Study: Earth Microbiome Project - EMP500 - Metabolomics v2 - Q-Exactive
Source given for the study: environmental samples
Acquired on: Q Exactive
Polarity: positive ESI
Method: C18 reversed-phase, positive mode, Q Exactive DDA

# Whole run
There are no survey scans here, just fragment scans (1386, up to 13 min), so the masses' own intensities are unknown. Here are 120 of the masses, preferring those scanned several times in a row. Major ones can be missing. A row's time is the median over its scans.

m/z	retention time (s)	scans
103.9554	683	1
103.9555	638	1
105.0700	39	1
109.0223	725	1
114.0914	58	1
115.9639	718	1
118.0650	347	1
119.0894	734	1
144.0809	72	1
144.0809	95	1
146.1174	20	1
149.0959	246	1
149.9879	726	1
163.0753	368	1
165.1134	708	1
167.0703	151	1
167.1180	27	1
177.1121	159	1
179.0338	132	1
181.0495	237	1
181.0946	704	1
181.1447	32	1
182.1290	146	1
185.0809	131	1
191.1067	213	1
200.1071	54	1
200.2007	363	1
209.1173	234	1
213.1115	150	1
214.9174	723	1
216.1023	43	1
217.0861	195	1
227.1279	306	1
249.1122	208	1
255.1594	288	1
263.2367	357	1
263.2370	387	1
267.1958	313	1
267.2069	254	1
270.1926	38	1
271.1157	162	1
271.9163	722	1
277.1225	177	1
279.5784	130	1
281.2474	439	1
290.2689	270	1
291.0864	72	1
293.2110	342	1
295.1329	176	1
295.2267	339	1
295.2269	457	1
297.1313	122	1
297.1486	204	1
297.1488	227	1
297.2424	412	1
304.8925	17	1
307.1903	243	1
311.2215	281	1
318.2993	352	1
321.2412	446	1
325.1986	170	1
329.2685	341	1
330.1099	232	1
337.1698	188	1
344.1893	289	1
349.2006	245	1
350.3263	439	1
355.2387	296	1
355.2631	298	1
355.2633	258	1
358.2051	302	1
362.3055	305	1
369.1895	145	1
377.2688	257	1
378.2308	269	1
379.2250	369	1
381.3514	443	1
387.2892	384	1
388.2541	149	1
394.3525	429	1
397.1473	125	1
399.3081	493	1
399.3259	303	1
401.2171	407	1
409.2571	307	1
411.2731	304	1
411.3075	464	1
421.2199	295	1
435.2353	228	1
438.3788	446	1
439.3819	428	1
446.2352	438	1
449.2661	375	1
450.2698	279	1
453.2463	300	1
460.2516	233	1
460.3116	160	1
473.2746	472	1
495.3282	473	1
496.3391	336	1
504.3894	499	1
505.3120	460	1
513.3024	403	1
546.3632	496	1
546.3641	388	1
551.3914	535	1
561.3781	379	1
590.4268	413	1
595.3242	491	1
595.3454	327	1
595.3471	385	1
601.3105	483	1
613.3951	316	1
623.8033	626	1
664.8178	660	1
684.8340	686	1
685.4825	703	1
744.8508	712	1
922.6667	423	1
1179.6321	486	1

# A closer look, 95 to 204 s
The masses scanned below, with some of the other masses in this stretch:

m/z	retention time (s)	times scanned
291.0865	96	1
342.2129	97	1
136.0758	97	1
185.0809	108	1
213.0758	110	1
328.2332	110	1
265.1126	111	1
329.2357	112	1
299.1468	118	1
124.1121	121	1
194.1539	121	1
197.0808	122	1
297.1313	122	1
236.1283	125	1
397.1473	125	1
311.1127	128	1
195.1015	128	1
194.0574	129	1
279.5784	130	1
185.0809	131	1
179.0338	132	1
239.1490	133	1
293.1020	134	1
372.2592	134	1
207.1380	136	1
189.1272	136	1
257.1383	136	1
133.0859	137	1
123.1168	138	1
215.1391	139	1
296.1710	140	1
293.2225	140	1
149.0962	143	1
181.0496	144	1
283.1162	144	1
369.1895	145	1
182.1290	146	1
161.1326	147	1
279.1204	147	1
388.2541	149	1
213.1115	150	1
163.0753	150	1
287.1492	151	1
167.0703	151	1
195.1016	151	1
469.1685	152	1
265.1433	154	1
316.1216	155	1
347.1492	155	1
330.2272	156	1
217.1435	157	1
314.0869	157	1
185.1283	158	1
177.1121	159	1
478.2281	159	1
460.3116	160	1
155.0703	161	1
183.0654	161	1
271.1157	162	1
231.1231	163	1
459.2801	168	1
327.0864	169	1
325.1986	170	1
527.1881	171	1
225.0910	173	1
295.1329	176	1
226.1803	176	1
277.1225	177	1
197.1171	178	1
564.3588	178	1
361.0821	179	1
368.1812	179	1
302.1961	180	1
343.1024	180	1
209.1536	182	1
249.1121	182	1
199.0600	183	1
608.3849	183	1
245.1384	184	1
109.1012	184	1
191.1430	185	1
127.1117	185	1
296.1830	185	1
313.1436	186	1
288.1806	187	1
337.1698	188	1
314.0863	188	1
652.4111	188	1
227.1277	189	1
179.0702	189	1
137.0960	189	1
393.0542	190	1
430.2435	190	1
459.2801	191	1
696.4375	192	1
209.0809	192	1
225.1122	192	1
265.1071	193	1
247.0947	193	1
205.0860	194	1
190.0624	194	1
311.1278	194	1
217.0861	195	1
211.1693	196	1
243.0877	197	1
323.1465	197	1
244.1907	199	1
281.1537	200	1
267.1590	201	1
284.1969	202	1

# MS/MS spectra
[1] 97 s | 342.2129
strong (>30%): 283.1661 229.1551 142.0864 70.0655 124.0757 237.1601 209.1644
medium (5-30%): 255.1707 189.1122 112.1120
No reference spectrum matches. No formula scored well. By mass alone: 142.0864 C7H12NO2+, 124.0757 C7H10NO+, 112.1120 C7H14N+, 70.0655 C4H8N+.

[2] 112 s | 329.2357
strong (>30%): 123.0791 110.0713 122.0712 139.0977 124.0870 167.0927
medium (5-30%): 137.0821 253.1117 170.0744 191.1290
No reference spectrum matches. No formula scored well. By mass alone: 139.0977 C6H11N4+, 124.0870 C6H10N3+, 122.0712 C6H8N3+, 110.0713 C5H8N3+.

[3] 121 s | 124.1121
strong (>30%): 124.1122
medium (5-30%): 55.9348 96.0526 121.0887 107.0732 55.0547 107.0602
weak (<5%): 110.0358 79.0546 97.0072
Tentative composition C8H14N+.

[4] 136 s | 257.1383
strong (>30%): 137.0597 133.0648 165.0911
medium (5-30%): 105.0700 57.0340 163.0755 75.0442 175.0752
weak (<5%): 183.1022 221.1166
[M+H]+ of C13H20O5; best candidate, uncertain: 2-[4-(3-Hydroxypropyl)-2-methoxyphenoxy]-1,3-propanediol, COc1cc(CCCO)ccc1OC(CO)CO. Likely class: Phenol ethers.
Peak formulas, by exact mass: 57.0340 C3H5O+; 75.0442 C3H7O2+; 105.0700 C8H9+; 133.0648 C9H9O+; 137.0597 C8H9O2+; 163.0755 C10H11O2+; 165.0911 C10H13O2+ loss of C3H8O3; 175.0752 C11H11O2+; 183.1022 C10H15O3+ loss of C3H6O2; 221.1166 C13H17O3+ loss of 2 H2O
Structure candidates for C13H20O5 [M+H]+, most likely first: 2-[4-(3-Hydroxypropyl)-2-methoxyphenoxy]-1,3-propanediol, COc1cc(CCCO)ccc1OC(CO)CO 65%; other 35%

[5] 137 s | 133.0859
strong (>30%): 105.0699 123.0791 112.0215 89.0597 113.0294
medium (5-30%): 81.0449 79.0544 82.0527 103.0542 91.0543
Tentative composition C6H13O3+. May be an in-source fragment. Some main peaks are unassigned, so the spectrum may be mixed.

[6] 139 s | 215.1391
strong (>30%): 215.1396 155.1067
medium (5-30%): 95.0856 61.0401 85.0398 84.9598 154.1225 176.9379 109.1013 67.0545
[M+H]+ of C10H18N2O3; best candidate, uncertain: Dethiobiotin, CC1NC(=O)NC1CCCCCC(=O)O.
Peak formulas, by exact mass: 67.0545 C5H7+; 85.0398 C3H5N2O+; 95.0856 C7H11+; 109.1013 C8H13+; 154.1225 C9H16NO+ loss of CH3NO2; 155.1067 C9H15O2+ loss of CH4N2O; 215.1396 C10H19N2O3+ (precursor)
Structure candidates for C10H18N2O3 [M+H]+, most likely first: Dethiobiotin, CC1NC(=O)NC1CCCCCC(=O)O 56%; other 44%

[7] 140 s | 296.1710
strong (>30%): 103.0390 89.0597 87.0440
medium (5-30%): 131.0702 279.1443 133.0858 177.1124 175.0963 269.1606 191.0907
[M+NH4]+ of C12H22O7; best candidate, uncertain: 1,4,7,10,13,16-hexaoxacyclooctadecan-2-one, O=C1COCCOCCOCCOCCOCCO1.
Peak formulas, by exact mass: 87.0440 C4H7O2+; 89.0597 C4H9O2+; 103.0390 C4H7O3+; 131.0702 C6H11O3+; 133.0858 C6H13O3+; 175.0963 C8H15O4+; 177.1124 C8H17O4+; 191.0907 C8H15O5+; 279.1443 C12H23O7+ loss of NH3
Structure candidates for C12H22O7 [M+NH4]+, most likely first: 1,4,7,10,13,16-hexaoxacyclooctadecan-2-one, O=C1COCCOCCOCCOCCOCCO1 65%; other 35%

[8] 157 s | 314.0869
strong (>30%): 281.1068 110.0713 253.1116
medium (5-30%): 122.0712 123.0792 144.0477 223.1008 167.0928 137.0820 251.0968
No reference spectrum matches. No formula scored well. By mass alone: 167.0928 C7H11N4O+, 137.0820 C6H9N4+, 122.0712 C6H8N3+, 110.0713 C5H8N3+.

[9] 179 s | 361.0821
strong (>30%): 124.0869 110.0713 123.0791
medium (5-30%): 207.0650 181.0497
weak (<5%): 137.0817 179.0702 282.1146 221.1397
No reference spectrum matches. No formula scored well. By mass alone: 124.0869 C6H10N3+, 110.0713 C5H8N3+.

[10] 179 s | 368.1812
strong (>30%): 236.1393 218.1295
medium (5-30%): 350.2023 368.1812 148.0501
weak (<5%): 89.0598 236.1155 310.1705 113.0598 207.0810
Ion C17H26N3O6+, likely [M+H]+ of C17H25N3O6; structure open.
Peak formulas, by exact mass: 89.0598 C4H9O2+; 113.0598 C6H9O2+; 148.0501 C7H6N3O+; 218.1295 C12H16N3O+; 236.1393 C12H18N3O2+; 368.1812 C17H26N3O6+ (precursor)
Structure candidates for C17H25N3O6 [M+H]+, most likely first: CCCCCC(O)c1cnc2ccn(C3OC(CO)C(O)C3O)c(=O)n12 (in silico) 15%; other 85%

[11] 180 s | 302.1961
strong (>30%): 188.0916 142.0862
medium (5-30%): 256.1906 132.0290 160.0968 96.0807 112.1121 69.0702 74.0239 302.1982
Ion C15H28NO5+, likely [M+H]+ of C15H27NO5; structure open. Likely class: Carboxylic acids and derivatives.
Peak formulas, by exact mass: 69.0702 C5H9+; 74.0239 C2H4NO2+; 96.0807 C6H10N+; 112.1121 C7H14N+; 132.0290 C4H6NO4+; 142.0862 C7H12NO2+; 160.0968 C7H14NO3+; 188.0916 C8H14NO4+; 256.1906 C14H26NO3+ loss of CH2O2; 302.1982 C15H28NO5+ (precursor)

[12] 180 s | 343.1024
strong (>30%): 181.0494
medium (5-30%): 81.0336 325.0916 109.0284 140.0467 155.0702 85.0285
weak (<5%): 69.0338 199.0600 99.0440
The ion is C15H19O9+. Likely class: Tannins.
Peak formulas, by exact mass: 69.0338 C4H5O+; 81.0336 C5H5O+; 85.0285 C4H5O2+; 109.0284 C6H5O2+; 155.0702 C8H11O3+; 181.0494 C9H9O4+; 199.0600 C9H11O5+; 325.0916 C15H17O8+ loss of H2O

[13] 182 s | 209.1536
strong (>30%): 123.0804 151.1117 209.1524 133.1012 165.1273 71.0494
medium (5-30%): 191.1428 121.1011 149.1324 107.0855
The ion is C13H21O2+.
Peak formulas, by exact mass: 71.0494 C4H7O+; 107.0855 C8H11+; 121.1011 C9H13+ loss of C4H8O2; 123.0804 C8H11O+ loss of C5H10O; 133.1012 C10H13+ loss of C3H8O2; 149.1324 C11H17+ loss of C2H4O2; 151.1117 C10H15O+ loss of C3H6O; 165.1273 C11H17O+ loss of C2H4O; 191.1428 C13H19O+ loss of H2O; 209.1524 C13H21O2+ (precursor)

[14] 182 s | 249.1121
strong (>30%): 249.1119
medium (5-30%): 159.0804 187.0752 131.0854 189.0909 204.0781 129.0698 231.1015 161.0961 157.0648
The ion is C14H17O4+.
Peak formulas, by exact mass: 129.0698 C10H9+; 131.0854 C10H11+; 157.0648 C11H9O+ loss of C3H8O3; 159.0804 C11H11O+ loss of C3H6O3; 161.0961 C11H13O+ loss of C3H4O3; 187.0752 C12H11O2+ loss of C2H6O2; 189.0909 C12H13O2+ loss of C2H4O2; 204.0781 C12H12O3+•; 231.1015 C14H15O3+ loss of H2O; 249.1119 C14H17O4+ (precursor)

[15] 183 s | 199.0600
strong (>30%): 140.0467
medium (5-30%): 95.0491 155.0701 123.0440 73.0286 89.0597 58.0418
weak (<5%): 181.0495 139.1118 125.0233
Level 2: Syringic acid | C9H10O5 | [M+H]+ | COc1cc(C(=O)O)cc(OC)c1O.
Peak formulas, by exact mass: 95.0491 C6H7O+; 123.0440 C7H7O2+ loss of C2H4O3; 125.0233 C6H5O3+ loss of C3H6O2; 140.0467 C7H8O3+•; 155.0701 C8H11O3+ loss of CO2; 181.0495 C9H9O4+ loss of H2O

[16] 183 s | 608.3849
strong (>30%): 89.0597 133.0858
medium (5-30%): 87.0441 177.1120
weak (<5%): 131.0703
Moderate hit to HO-PEG13-OH, OCCOCCOCCOCCOCCOCCOCCOCCOCCOCCOCCOCCOCCO; C26H54O14 as [M+NH4]+. The formula is firmer than the structure.
Peak formulas, by exact mass: 87.0441 C4H7O2+; 89.0597 C4H9O2+; 133.0858 C6H13O3+; 177.1120 C8H17O4+

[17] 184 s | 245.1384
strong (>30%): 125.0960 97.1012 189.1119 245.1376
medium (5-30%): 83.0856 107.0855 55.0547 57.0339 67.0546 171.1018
Level 3: related to the [M+H]+ ion of Diethyl 2-methyl-3-oxosuccinate, CCOC(=O)C(=O)C(C)C(=O)OCC, with +C3H6 (+42.0470 Da). That gives C12H20O5 ([M+H]+). The link is tentative.
Peak formulas, by exact mass: 55.0547 C4H7+; 57.0339 C3H5O+; 67.0546 C5H7+; 83.0856 C6H11+; 97.1012 C7H13+; 107.0855 C8H11+; 125.0960 C8H13O+; 171.1018 C9H15O3+ loss of C3H6O2; 189.1119 C9H17O4+ loss of C3H4O; 245.1376 C12H21O5+ (precursor)

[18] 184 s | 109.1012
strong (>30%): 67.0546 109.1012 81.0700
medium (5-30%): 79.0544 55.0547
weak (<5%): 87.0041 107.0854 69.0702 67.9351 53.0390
The ion is C8H13+.
Peak formulas, by exact mass: 55.0547 C4H7+ loss of C4H6; 67.0546 C5H7+ loss of C3H6; 79.0544 C6H7+ loss of C2H6; 81.0700 C6H9+ loss of C2H4; 109.1012 C8H13+ (precursor)

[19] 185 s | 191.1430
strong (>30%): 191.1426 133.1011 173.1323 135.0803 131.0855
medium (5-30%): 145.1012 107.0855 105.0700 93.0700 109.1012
The ion is C13H19O+.
Peak formulas, by exact mass: 93.0700 C7H9+ loss of C6H10O; 105.0700 C8H9+ loss of C5H10O; 107.0855 C8H11+ loss of C5H8O; 109.1012 C8H13+ loss of C5H6O; 131.0855 C10H11+ loss of C3H8O; 133.1011 C10H13+ loss of C3H6O; 135.0803 C9H11O+ loss of C4H8; 145.1012 C11H13+ loss of C2H6O; 173.1323 C13H17+ loss of H2O; 191.1426 C13H19O+ (precursor)

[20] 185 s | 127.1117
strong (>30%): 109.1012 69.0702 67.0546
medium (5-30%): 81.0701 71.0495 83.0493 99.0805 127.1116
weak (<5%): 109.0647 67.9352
Ion C8H15O+, likely [M+H]+ of C8H14O; structure open.
Peak formulas, by exact mass: 67.0546 C5H7+ loss of C3H8O; 69.0702 C5H9+ loss of C3H6O; 71.0495 C4H7O+ loss of C4H8; 81.0701 C6H9+ loss of C2H6O; 83.0493 C5H7O+ loss of C3H8; 99.0805 C6H11O+ loss of C2H4; 109.1012 C8H13+ loss of H2O; 127.1116 C8H15O+ (precursor)

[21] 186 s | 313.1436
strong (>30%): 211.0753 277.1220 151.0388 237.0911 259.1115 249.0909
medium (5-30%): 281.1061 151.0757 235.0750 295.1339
The ion is C19H21O4+.
Peak formulas, by exact mass: 151.0388 C8H7O3+; 151.0757 C9H11O2+; 211.0753 C14H11O2+; 235.0750 C16H11O2+; 237.0911 C16H13O2+ loss of C3H8O2; 249.0909 C17H13O2+; 259.1115 C19H15O+ loss of 3 H2O; 277.1220 C19H17O2+ loss of 2 H2O

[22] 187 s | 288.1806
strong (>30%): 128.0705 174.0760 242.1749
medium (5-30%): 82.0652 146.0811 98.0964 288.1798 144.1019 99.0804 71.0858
Ion C14H26NO5+, likely [M+H]+ of C14H25NO5; structure open. Likely class: Carboxylic acids and derivatives.
Peak formulas, by exact mass: 71.0858 C5H11+; 82.0652 C5H8N+; 98.0964 C6H12N+; 99.0804 C6H11O+; 128.0705 C6H10NO2+; 144.1019 C7H14NO2+; 146.0811 C6H12NO3+; 174.0760 C7H12NO4+; 242.1749 C13H24NO3+ loss of CH2O2; 288.1798 C14H26NO5+ (precursor)

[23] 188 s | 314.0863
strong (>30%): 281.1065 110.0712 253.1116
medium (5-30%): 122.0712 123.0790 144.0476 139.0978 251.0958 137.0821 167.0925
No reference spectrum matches. No formula scored well. By mass alone: 167.0925 C7H11N4O+, 139.0978 C6H11N4+, 137.0821 C6H9N4+, 122.0712 C6H8N3+, 110.0712 C5H8N3+.

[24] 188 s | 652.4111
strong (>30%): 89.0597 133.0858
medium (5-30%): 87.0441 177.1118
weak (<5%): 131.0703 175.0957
Tentative: HO-PEG14-OH (C28H58O15, [M+NH4]+), O(CCOCCOCCO)CCOCCOCCOCCOCCOCCOCCOCCOCCOCCOCCO, or a close isomer.
Peak formulas, by exact mass: 87.0441 C4H7O2+; 89.0597 C4H9O2+; 131.0703 C6H11O3+; 133.0858 C6H13O3+; 175.0957 C8H15O4+; 177.1118 C8H17O4+

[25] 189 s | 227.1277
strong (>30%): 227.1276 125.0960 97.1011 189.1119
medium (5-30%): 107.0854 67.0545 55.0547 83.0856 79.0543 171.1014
The ion is C12H19O4+.
Peak formulas, by exact mass: 55.0547 C4H7+; 67.0545 C5H7+; 79.0543 C6H7+; 83.0856 C6H11+; 97.1011 C7H13+; 107.0854 C8H11+; 125.0960 C8H13O+; 171.1014 C9H15O3+ loss of C3H4O; 189.1119 C9H17O4+ loss of C3H2; 227.1276 C12H19O4+ (precursor)

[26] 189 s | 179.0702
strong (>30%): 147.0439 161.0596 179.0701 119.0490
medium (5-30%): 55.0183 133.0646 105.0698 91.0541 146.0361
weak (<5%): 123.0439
C10H10O3, seen as [M+H]+. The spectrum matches Coniferyl aldehyde, COc1cc(C=CC=O)ccc1O (MSI level 2).
Peak formulas, by exact mass: 55.0183 C3H3O+; 91.0541 C7H7+ benzyl/tropylium; 105.0698 C8H9+ loss of C2H2O3; 119.0490 C8H7O+ loss of C2H4O2; 123.0439 C7H7O2+ loss of C3H4O; 133.0646 C9H9O+ loss of CH2O2; 147.0439 C9H7O2+ coumaroyl acylium; 161.0596 C10H9O2+ loss of H2O; 179.0701 C10H11O3+ (precursor)

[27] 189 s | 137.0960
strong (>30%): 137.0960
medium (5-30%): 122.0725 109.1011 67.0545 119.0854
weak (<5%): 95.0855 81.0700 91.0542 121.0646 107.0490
The ion is C9H13O+.
Peak formulas, by exact mass: 67.0545 C5H7+ loss of C4H6O; 81.0700 C6H9+ loss of C3H4O; 91.0542 C7H7+ loss of C2H6O; 95.0855 C7H11+ loss of C2H2O; 107.0490 C7H7O+ loss of C2H6; 109.1011 C8H13+ loss of CO; 119.0854 C9H11+ loss of H2O; 121.0646 C8H9O+ loss of CH4; 122.0725 C8H10O+•; 137.0960 C9H13O+ (precursor)

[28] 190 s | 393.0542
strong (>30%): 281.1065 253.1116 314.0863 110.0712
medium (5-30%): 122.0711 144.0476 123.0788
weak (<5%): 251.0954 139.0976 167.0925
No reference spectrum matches. No formula scored well. By mass alone: 122.0711 C6H8N3+, 110.0712 C5H8N3+.

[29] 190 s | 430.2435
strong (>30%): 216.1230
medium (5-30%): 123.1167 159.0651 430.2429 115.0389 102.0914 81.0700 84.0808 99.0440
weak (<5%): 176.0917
The ion is C21H36NO8+.
Peak formulas, by exact mass: 81.0700 C6H9+; 84.0808 C5H10N+; 99.0440 C5H7O2+; 102.0914 C5H12NO+; 115.0389 C5H7O3+; 123.1167 C9H15+; 159.0651 C7H11O4+; 176.0917 C7H14NO4+; 216.1230 C10H18NO4+; 430.2429 C21H36NO8+ (precursor)

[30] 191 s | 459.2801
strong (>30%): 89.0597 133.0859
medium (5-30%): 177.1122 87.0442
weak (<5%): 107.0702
[M+H]+ of C20H42O11: decaethylene glycol, OCCOCCOCCOCCOCCOCCOCCOCCOCCOCCO.
Peak formulas, by exact mass: 87.0442 C4H7O2+; 89.0597 C4H9O2+; 133.0859 C6H13O3+; 177.1122 C8H17O4+
Structure candidates for C20H42O11 [M+H]+, most likely first: decaethylene glycol, OCCOCCOCCOCCOCCOCCOCCOCCOCCOCCO 92%; other 8%

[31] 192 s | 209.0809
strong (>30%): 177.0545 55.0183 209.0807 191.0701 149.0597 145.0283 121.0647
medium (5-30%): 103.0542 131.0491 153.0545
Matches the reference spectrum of Sinapaldehyde. Formula C11H12O4, ion [M+H]+, structure COc1cc(C=CC=O)cc(OC)c1O.
Peak formulas, by exact mass: 55.0183 C3H3O+; 103.0542 C8H7+; 121.0647 C8H9O+ loss of C3H4O3; 131.0491 C9H7O+ loss of C2H6O3; 145.0283 C9H5O2+; 149.0597 C9H9O2+ loss of C2H4O2; 153.0545 C8H9O3+ loss of C3H4O; 177.0545 C10H9O3+ feruloyl acylium; 191.0701 C11H11O3+ loss of H2O; 209.0807 C11H13O4+ (precursor)

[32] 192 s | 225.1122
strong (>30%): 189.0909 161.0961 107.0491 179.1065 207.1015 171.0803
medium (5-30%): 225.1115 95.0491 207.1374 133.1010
Ion C12H17O4+, likely [M+H]+ of C12H16O4; structure open.
Peak formulas, by exact mass: 95.0491 C6H7O+; 107.0491 C7H7O+; 133.1010 C10H13+ loss of C2H4O4; 161.0961 C11H13O+ loss of CH2O2 + H2O; 171.0803 C12H11O+ loss of 3 H2O; 179.1065 C11H15O2+ loss of CH2O2; 189.0909 C12H13O2+ loss of 2 H2O; 207.1015 C12H15O3+ loss of H2O; 225.1115 C12H17O4+ (precursor)

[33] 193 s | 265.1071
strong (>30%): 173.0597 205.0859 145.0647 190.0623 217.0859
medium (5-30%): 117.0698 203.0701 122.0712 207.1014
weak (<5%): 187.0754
The ion is C14H17O5+.
Peak formulas, by exact mass: 117.0698 C9H9+; 145.0647 C10H9O+; 173.0597 C11H9O2+ loss of C3H8O3; 187.0754 C12H11O2+ loss of C2H6O3; 190.0623 C11H10O3+•; 203.0701 C12H11O3+ loss of C2H6O2; 205.0859 C12H13O3+ loss of C2H4O2; 207.1014 C12H15O3+ loss of C2H2O2; 217.0859 C13H13O3+ loss of CH4O2

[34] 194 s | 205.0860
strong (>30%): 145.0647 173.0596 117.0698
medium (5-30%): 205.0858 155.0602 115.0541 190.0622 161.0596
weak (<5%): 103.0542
Level 3: related to the [M+H-H2O]+ ion of Sinapyl alcohol, COc1cc(C=CCO)cc(OC)c1O, with +C (+12.0000 Da). Ion formula C12H13O3+. Treat the relationship as a lead only.
Peak formulas, by exact mass: 103.0542 C8H7+; 115.0541 C9H7+ loss of C3H6O3; 117.0698 C9H9+ loss of C3H4O3; 145.0647 C10H9O+ loss of C2H4O2; 161.0596 C10H9O2+ loss of C2H4O; 173.0596 C11H9O2+ loss of CH4O; 205.0858 C12H13O3+ (precursor)

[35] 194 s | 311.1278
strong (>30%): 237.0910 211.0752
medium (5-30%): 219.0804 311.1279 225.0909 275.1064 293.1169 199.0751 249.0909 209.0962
The ion is C19H19O4+.
Peak formulas, by exact mass: 199.0751 C13H11O2+; 209.0962 C15H13O+; 211.0752 C14H11O2+; 219.0804 C16H11O+ loss of C3H8O3; 225.0909 C15H13O2+ loss of C4H6O2; 237.0910 C16H13O2+ loss of C3H6O2; 249.0909 C17H13O2+ loss of C2H6O2; 275.1064 C19H15O2+ loss of 2 H2O; 293.1169 C19H17O3+ loss of H2O; 311.1279 C19H19O4+ (precursor)

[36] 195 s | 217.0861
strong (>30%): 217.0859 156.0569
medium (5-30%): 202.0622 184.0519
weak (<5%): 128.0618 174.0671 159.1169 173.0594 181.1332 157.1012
The ion is C13H13O3+.
Peak formulas, by exact mass: 156.0569 C11H8O+•; 173.0594 C11H9O2+ loss of C2H4O; 184.0519 C12H8O2+•; 202.0622 C12H10O3+•; 217.0859 C13H13O3+ (precursor)

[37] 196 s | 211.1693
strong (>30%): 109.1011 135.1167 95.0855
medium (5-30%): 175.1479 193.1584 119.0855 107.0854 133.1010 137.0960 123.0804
Ion C13H23O2+, likely [M+H]+ of C13H22O2; structure open.
Peak formulas, by exact mass: 95.0855 C7H11+; 107.0854 C8H11+; 109.1011 C8H13+; 123.0804 C8H11O+ loss of C5H12O; 133.1010 C10H13+; 135.1167 C10H15+ loss of C3H8O2; 137.0960 C9H13O+ loss of C4H10O; 175.1479 C13H19+ loss of 2 H2O; 193.1584 C13H21O+ loss of H2O

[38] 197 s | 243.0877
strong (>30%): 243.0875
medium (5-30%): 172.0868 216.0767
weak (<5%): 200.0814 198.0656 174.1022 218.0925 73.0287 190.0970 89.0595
[M+H]+, C12H10N4O2, Cc1cc2nc3nc(O)nc(O)c3nc2cc1C, lumichrome [level 2].
Peak formulas, by exact mass: 172.0868 C10H10N3+ loss of C2HNO2; 198.0656 C11H8N3O+ loss of CH3NO; 200.0814 C11H10N3O+ loss of HNCO; 216.0767 C11H10N3O2+ loss of HCN; 243.0875 C12H11N4O2+ (precursor)

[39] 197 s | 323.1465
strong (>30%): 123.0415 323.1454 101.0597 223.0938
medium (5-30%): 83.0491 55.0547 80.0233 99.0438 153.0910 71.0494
Ion C15H24NaO6+, likely [M+Na]+ of C15H24O6; structure open.
Peak formulas, by exact mass: 55.0547 C4H7+; 71.0494 C4H7O+; 83.0491 C5H7O+; 99.0438 C5H7O2+; 101.0597 C5H9O2+; 123.0415 C5H8NaO2+; 153.0910 C9H13O2+; 223.0938 C10H16NaO4+; 323.1454 C15H24NaO6+ (precursor)

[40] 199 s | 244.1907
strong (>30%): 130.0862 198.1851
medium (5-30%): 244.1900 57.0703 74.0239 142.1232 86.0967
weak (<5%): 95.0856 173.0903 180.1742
Ion C13H26NO3+, likely [M+H]+ of C13H25NO3; structure open.
Peak formulas, by exact mass: 57.0703 C4H9+; 74.0239 C2H4NO2+; 86.0967 C5H12N+; 130.0862 C6H12NO2+; 142.1232 C8H16NO+; 198.1851 C12H24NO+ loss of CH2O2; 244.1900 C13H26NO3+ (precursor)

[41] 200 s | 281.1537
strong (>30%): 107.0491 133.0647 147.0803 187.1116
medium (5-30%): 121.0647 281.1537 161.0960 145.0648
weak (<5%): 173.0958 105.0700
The ion is C19H21O2+.
Peak formulas, by exact mass: 107.0491 C7H7O+; 121.0647 C8H9O+; 133.0647 C9H9O+; 145.0648 C10H9O+; 147.0803 C10H11O+; 161.0960 C11H13O+; 187.1116 C13H15O+ loss of C6H6O; 281.1537 C19H21O2+ (precursor)

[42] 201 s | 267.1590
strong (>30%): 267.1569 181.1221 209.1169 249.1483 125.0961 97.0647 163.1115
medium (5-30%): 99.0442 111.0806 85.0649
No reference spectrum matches. No formula scored well. Precursor loses H2O to 249.1483. By mass alone: 163.1115 C11H15O+, 125.0961 C8H13O+, 111.0806 C7H11O+, 99.0442 C5H7O2+, 97.0647 C6H9O+, 85.0649 C5H9O+.

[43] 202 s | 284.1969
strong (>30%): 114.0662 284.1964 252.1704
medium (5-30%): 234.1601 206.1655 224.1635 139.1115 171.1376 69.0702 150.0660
Ion C14H26N3O3+, likely [M+H]+ of C14H25N3O3; structure open.
Peak formulas, by exact mass: 69.0702 C5H9+; 114.0662 C4H8N3O+; 139.1115 C9H15O+; 150.0660 C7H8N3O+; 171.1376 C10H19O2+; 206.1655 C12H20N3+ loss of C2H6O3; 234.1601 C13H20N3O+; 252.1704 C13H22N3O2+ loss of CH4O; 284.1964 C14H26N3O3+ (precursor)

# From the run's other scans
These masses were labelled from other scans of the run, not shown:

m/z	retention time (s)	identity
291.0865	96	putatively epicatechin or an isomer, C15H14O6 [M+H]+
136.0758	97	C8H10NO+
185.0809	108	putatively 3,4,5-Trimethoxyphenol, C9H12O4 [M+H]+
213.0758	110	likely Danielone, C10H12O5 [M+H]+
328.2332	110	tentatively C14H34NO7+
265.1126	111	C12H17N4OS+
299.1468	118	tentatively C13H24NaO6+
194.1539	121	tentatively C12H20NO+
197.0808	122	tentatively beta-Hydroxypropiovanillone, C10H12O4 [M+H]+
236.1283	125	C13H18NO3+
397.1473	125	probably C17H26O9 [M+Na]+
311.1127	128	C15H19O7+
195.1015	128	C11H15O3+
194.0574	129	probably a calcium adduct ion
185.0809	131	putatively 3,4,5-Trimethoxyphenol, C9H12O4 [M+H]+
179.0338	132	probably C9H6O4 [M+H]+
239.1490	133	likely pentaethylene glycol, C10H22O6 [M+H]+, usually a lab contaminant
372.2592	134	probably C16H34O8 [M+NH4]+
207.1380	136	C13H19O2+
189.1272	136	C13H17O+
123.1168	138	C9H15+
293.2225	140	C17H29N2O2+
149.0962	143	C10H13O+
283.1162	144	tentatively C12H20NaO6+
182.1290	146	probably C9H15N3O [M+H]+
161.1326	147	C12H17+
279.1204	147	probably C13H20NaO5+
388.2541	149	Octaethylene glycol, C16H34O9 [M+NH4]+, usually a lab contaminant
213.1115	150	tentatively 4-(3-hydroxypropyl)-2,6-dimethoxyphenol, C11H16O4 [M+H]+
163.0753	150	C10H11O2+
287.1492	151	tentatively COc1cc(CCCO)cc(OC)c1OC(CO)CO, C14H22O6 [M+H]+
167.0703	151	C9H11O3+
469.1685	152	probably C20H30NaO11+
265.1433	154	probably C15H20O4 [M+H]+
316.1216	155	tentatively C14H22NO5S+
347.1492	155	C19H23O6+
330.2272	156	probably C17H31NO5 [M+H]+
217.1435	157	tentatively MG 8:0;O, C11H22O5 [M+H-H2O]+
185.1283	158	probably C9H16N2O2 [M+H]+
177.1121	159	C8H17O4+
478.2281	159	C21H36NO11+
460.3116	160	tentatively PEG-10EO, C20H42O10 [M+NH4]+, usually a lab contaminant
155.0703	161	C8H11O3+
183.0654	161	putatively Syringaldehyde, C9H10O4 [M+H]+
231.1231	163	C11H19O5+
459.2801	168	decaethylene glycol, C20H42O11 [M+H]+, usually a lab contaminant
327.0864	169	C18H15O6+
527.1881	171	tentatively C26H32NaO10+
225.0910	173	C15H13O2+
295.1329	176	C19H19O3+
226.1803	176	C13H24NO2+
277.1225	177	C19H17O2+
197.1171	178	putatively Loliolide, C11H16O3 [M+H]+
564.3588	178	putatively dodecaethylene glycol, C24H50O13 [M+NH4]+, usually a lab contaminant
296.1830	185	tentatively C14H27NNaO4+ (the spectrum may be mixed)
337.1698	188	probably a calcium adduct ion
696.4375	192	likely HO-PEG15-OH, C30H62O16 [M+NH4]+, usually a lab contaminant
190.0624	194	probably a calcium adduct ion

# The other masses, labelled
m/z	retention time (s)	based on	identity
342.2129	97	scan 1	unassigned
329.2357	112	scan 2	unassigned
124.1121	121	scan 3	tentatively C8H14N+
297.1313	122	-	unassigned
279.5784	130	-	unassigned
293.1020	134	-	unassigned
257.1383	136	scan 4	tentatively 2-[4-(3-Hydroxypropyl)-2-methoxyphenoxy]-1,3-propanediol, C13H20O5 [M+H]+
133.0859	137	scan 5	tentatively C6H13O3+ (the spectrum may be mixed)
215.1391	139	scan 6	tentatively Dethiobiotin, C10H18N2O3 [M+H]+
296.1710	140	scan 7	tentatively 1,4,7,10,13,16-hexaoxacyclooctadecan-2-one, C12H22O7 [M+NH4]+, usually a lab contaminant
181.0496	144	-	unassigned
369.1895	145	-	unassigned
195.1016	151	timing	probably [M+H-H2O]+ of the molecule that gives 213.1115 (tentatively 4-(3-hydroxypropyl)-2,6-dimethoxyphenol)
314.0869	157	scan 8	unassigned
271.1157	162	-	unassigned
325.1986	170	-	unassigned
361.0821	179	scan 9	unassigned
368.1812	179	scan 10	probably C17H25N3O6 [M+H]+
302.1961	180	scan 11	probably C15H27NO5 [M+H]+
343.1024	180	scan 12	C15H19O9+
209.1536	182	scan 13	C13H21O2+
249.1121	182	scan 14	C14H17O4+
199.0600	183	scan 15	putatively Syringic acid, C9H10O5 [M+H]+
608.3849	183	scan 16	tentatively HO-PEG13-OH or an isomer, C26H54O14 [M+NH4]+, usually a lab contaminant
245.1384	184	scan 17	probably C12H20O5 [M+H]+
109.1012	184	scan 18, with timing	probably [M+H-H2O]+ of the molecule that gives 127.1117 (C8H14O)
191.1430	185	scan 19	C13H19O+
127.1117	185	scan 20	probably C8H14O [M+H]+
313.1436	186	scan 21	C19H21O4+
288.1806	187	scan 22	probably C14H25NO5 [M+H]+
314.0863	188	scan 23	unassigned
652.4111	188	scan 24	tentatively HO-PEG14-OH or an isomer, C28H58O15 [M+NH4]+, usually a lab contaminant
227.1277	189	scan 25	C12H19O4+
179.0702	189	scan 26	putatively Coniferyl aldehyde, C10H10O3 [M+H]+
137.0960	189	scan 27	C9H13O+
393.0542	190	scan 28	unassigned
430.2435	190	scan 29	C21H36NO8+
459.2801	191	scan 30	decaethylene glycol, C20H42O11 [M+H]+, usually a lab contaminant
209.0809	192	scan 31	putatively Sinapaldehyde, C11H12O4 [M+H]+
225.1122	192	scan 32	probably C12H16O4 [M+H]+
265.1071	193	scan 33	C14H17O5+
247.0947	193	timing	probably [M+Na]+ of the molecule that gives 225.1122 (C12H16O4)
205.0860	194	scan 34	C12H13O3+
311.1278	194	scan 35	C19H19O4+
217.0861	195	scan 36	C13H13O3+
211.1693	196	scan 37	probably C13H22O2 [M+H]+
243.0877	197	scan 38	putatively lumichrome, C12H10N4O2 [M+H]+
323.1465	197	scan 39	probably C15H24O6 [M+Na]+
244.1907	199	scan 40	probably C13H25NO3 [M+H]+
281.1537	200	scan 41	C19H21O2+
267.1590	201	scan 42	unassigned
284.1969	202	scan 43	probably C14H25N3O3 [M+H]+

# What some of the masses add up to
- At 150 s, 2 masses probably come from one molecule, tentatively 4-(3-hydroxypropyl)-2,6-dimethoxyphenol (C11H16O4): 213.1115 [M+H]+ and 195.1016 [M+H-H2O]+.
- At 185 s, 2 masses probably come from one molecule, C8H14O: 127.1117 [M+H]+ and 109.1012 [M+H-H2O]+.
- At 192 s, 2 masses probably come from one molecule, C12H16O4: 225.1122 [M+H]+ and 247.0947 [M+Na]+.